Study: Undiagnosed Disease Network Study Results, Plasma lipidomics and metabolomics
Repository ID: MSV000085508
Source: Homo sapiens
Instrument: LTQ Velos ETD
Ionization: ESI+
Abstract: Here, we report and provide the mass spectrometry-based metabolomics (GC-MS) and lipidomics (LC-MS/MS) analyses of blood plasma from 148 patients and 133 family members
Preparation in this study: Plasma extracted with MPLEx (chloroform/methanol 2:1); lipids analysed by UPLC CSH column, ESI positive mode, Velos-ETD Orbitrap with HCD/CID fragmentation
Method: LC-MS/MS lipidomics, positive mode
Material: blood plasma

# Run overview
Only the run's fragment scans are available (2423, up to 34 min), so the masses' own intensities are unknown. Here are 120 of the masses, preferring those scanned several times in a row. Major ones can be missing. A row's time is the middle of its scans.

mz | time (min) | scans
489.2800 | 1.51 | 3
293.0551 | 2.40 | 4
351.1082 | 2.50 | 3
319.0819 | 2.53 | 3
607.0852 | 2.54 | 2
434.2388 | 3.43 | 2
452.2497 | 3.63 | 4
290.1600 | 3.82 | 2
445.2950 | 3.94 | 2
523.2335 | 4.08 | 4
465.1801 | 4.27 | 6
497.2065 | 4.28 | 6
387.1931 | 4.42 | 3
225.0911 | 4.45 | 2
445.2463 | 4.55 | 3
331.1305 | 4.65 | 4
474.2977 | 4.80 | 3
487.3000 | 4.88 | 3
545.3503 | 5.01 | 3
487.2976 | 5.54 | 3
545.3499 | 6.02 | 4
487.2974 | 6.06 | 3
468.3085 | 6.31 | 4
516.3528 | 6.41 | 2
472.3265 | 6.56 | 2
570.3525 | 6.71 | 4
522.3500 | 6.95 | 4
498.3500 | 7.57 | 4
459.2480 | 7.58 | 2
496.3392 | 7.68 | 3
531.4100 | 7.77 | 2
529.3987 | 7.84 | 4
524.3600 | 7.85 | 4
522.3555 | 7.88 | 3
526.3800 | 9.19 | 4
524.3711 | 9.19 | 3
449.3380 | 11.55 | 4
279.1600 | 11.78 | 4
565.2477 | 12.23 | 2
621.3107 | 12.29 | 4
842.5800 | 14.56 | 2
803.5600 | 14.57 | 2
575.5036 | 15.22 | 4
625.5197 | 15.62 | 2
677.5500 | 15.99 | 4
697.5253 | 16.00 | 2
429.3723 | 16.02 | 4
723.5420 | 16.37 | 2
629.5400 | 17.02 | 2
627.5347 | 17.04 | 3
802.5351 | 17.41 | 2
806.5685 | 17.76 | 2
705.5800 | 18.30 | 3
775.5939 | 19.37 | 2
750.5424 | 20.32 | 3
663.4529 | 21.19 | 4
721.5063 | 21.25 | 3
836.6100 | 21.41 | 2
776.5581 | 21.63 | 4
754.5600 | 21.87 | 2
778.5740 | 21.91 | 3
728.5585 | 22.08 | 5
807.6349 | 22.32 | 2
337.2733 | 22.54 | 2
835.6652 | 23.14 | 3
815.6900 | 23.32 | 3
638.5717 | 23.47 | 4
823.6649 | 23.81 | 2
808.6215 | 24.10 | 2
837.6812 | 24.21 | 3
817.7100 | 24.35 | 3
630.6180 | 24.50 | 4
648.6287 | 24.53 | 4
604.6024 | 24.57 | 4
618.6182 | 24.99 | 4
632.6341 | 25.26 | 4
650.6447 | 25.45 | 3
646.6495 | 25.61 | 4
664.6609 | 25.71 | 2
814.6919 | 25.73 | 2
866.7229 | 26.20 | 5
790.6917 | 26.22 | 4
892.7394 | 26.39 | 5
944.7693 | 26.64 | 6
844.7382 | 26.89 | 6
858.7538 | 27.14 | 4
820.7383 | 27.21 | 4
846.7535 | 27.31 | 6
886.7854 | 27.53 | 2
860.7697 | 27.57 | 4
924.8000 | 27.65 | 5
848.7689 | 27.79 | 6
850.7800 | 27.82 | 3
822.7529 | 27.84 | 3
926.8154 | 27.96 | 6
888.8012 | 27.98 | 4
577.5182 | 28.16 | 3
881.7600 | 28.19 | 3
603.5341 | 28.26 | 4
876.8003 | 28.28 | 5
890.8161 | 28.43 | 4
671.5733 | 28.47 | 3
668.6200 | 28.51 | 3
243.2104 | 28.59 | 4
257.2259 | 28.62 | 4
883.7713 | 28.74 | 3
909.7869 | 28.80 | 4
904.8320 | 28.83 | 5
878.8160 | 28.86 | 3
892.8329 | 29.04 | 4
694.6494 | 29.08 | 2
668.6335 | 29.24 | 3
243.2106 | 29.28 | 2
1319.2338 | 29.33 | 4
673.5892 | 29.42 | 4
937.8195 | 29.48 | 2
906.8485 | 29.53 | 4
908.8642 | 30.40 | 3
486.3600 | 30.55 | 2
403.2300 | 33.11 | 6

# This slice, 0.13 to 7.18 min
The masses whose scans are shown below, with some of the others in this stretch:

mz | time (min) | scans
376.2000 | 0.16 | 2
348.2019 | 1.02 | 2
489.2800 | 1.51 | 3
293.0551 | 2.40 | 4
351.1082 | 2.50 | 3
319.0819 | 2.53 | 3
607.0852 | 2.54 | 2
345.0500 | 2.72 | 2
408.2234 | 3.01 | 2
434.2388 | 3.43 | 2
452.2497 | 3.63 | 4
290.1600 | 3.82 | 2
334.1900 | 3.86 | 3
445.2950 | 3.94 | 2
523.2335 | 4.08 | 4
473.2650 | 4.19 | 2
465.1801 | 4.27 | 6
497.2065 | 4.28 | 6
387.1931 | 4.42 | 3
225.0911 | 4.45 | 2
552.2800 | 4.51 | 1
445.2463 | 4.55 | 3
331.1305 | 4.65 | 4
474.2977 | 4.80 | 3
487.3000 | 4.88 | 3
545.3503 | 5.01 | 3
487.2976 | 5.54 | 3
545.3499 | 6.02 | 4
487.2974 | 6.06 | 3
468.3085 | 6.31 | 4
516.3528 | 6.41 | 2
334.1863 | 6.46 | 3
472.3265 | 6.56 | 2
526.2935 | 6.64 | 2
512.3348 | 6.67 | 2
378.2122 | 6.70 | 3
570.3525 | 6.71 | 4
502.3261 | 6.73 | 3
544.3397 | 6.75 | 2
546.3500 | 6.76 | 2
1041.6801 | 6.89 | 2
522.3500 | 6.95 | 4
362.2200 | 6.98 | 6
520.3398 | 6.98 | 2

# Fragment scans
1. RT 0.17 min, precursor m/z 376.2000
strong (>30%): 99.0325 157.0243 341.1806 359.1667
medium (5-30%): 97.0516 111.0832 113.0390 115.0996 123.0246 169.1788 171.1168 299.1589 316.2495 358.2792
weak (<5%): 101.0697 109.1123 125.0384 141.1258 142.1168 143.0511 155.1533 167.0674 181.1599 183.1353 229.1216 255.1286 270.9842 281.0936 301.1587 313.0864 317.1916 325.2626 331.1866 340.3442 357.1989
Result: Small ions: 171.1168 C13H15+, 113.0390 C9H5+. No confident formula. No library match.

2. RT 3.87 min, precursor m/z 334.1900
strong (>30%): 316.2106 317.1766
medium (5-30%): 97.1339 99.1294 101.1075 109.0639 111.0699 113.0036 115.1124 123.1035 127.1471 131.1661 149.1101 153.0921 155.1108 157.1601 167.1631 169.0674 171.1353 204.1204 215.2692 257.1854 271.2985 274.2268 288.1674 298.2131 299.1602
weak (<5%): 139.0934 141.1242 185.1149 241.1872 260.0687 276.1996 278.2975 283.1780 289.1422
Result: Small ions: 115.1124 C7H15O+, 101.1075 C5H13N2+. No confident formula. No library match.

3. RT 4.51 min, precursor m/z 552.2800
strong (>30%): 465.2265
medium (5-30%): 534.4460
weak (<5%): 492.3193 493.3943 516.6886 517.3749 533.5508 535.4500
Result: Ranked ion formulas (unconfirmed): C28H42NO10+ 0.08. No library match.

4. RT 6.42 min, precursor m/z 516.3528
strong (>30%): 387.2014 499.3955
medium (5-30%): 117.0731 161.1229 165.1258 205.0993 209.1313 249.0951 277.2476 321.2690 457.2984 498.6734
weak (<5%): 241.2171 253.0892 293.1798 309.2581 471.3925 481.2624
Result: Composition C27H50NO8+; not identified further. A better scan would help confirm this.

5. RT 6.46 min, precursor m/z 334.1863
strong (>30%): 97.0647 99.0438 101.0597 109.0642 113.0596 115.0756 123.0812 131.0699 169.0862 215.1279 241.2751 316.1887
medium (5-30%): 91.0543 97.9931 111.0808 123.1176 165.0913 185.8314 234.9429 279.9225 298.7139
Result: C15H28NO7+; most likely C15H24O7 as [M+NH4]+. No structure assigned. A better scan would help confirm this.
Peak formulas, by exact mass:
  215.1279 C11H19O4+
  169.0862 C9H13O3+
  165.0913 C10H13O2+
  131.0699 C6H11O3+
  123.1176 C9H15+
  123.0812 C8H11O+
  115.0756 C6H11O2+
  113.0596 C6H9O2+
  111.0808 C7H11O+
  109.0642 C7H9O+
  101.0597 C5H9O2+
  99.0438 C5H7O2+
  97.0647 C6H9O+
  91.0543 C7H7+

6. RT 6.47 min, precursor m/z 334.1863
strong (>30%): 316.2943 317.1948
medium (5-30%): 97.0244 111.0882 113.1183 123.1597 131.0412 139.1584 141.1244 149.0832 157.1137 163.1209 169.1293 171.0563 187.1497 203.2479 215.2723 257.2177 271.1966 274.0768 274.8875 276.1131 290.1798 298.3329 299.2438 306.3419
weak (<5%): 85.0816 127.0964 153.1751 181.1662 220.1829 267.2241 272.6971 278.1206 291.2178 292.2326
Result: Composition C15H28NO7+; not identified further. A better scan would help confirm this.

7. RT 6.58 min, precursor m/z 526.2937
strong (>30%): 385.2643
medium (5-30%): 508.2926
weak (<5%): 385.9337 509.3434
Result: Best ion formula, uncertain: C27H45NO7P+.

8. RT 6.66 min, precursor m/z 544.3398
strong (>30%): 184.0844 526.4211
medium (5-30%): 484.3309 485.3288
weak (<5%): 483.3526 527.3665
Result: Composition C28H51NO7P+; not identified further. A better scan would help confirm this.

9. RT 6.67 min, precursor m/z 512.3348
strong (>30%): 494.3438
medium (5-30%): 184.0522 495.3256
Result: Composition C24H51NO8P+; not identified further. A better scan would help confirm this. Some main peaks are unassigned, so the spectrum may be mixed.

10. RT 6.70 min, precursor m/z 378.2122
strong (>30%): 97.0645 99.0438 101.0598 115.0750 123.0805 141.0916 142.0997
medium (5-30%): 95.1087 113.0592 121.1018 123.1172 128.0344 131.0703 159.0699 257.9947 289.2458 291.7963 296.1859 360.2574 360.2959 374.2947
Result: Best ion formula, uncertain: C17H32NO8+. The call may need more than this one scan.
Peak formulas, by exact mass:
  296.1859 C16H26NO4+
  141.0916 C8H13O2+
  131.0703 C6H11O3+
  123.1172 C9H15+
  123.0805 C8H11O+
  121.1018 C9H13+
  115.0750 C6H11O2+
  113.0592 C6H9O2+
  101.0598 C5H9O2+
  99.0438 C5H7O2+
  97.0645 C6H9O+

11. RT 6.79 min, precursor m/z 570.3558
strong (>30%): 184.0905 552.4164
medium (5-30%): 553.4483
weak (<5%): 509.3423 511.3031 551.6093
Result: Best ion formula, uncertain: C30H53NO7P+. A better scan would help confirm this. Some main peaks are unassigned, so the spectrum may be mixed.

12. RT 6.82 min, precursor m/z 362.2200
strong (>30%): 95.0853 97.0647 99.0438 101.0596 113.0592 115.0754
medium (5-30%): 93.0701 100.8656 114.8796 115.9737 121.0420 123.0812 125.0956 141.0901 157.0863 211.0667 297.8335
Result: Small ions: 157.0863 C8H13O3+, 123.0812 C8H11O+, 115.0754 C6H11O2+, 101.0596 C5H9O2+, 99.0438 C5H7O2+, 97.0647 C6H9O+, 95.0853 C7H11+, 93.0701 C7H9+. No confident formula. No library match.

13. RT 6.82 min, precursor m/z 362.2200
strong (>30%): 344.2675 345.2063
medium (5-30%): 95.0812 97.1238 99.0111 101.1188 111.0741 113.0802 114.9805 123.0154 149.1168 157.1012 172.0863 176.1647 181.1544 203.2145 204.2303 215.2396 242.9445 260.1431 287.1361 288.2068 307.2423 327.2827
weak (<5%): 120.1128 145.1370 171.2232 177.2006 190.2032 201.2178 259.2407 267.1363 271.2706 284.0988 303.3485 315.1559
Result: Small ions: 172.0863 C10H10N3+, 157.1012 C12H13+, 149.1168 C7H17O3+. No confident formula. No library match.

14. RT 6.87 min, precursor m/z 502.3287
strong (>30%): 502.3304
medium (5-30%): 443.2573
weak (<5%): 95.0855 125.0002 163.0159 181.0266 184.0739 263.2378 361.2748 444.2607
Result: Best ion formula, uncertain: C26H49NO6P+.
Peak formulas, by exact mass:
  502.3304 C26H49NO6P+ precursor
  443.2573 C23H40O6P+ (C3H9N lost)
  361.2748 C23H37O3+
  184.0739 C5H15NO4P+
  181.0266 C5H10O5P+
  163.0159 C5H8O4P+
  125.0002 C2H6O4P+

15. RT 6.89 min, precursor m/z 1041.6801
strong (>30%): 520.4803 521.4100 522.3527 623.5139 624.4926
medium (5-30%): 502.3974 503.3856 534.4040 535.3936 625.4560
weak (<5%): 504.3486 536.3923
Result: Best ion formula, uncertain: C52H101N2O14P2+. What was isolated is the M+2 isotope of that ion.

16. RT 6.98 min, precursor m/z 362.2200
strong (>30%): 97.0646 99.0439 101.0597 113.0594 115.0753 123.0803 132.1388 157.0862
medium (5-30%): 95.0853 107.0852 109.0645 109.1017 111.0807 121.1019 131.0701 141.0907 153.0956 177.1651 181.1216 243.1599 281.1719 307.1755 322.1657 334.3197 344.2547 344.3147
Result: Small ions: 157.0862 C8H13O3+, 132.1388 C7H18NO+, 131.0701 C6H11O3+, 123.0803 C8H11O+, 121.1019 C9H13+, 115.0753 C6H11O2+, 111.0807 C7H11O+, 109.1017 C8H13+, 107.0852 C8H11+, 101.0597 C5H9O2+, 99.0439 C5H7O2+, 97.0646 C6H9O+, 95.0853 C7H11+. No confident formula. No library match.

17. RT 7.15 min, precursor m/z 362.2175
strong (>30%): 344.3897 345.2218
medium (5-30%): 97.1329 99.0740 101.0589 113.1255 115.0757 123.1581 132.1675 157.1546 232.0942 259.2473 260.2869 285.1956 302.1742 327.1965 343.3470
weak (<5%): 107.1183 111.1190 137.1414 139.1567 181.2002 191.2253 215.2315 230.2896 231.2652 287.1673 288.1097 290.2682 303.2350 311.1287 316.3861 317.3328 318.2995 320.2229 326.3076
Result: Composition C17H32NO7+; not identified further. A better scan would help confirm this.

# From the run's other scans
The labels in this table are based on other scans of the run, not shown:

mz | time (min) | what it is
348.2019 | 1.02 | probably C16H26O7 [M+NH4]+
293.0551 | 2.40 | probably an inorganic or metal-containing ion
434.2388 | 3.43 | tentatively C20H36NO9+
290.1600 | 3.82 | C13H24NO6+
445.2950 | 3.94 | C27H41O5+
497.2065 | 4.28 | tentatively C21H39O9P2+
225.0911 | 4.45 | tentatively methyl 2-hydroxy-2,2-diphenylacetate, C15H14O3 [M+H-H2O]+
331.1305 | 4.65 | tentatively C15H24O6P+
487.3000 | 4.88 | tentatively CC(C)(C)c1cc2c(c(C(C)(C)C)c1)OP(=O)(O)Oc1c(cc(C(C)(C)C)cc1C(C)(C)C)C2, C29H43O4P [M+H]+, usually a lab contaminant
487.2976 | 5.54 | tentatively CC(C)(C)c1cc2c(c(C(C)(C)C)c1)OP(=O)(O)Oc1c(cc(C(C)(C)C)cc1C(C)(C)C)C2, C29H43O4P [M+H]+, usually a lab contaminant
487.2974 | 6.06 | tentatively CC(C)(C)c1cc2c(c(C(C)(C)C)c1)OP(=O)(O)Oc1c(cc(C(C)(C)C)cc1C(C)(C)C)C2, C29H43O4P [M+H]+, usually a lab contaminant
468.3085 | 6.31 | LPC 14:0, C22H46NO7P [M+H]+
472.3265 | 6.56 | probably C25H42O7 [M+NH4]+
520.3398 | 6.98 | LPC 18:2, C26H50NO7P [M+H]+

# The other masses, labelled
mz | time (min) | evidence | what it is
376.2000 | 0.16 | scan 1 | not assigned
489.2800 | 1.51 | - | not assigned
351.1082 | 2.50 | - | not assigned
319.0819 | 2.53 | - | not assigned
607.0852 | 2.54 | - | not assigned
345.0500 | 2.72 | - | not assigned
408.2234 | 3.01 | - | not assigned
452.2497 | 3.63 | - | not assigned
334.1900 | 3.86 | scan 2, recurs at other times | not assigned (perhaps background, or a peak's tail)
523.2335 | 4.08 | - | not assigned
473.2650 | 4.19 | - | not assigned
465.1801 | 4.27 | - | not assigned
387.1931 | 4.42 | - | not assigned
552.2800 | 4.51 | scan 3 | not assigned
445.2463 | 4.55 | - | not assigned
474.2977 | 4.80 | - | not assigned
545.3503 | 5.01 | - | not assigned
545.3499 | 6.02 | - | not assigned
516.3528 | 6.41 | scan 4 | probably C27H50NO8+
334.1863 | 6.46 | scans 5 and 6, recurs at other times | probably C15H24O7 [M+NH4]+ (perhaps background, or a peak's tail)
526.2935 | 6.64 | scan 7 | tentatively C27H45NO7P+
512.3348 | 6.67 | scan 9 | probably C24H51NO8P+ (the spectrum may be mixed)
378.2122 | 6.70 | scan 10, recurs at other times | tentatively C17H32NO8+ (perhaps background, or a peak's tail)
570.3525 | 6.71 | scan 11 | tentatively C30H53NO7P+ (the spectrum may be mixed)
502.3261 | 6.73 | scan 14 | tentatively C26H49NO6P+
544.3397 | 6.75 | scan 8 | probably C28H51NO7P+
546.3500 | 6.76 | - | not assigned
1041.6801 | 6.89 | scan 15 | perhaps an isotope peak of C52H101N2O14P2+
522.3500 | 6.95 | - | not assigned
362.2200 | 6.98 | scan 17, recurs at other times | probably C17H32NO7+ (perhaps background, or a peak's tail)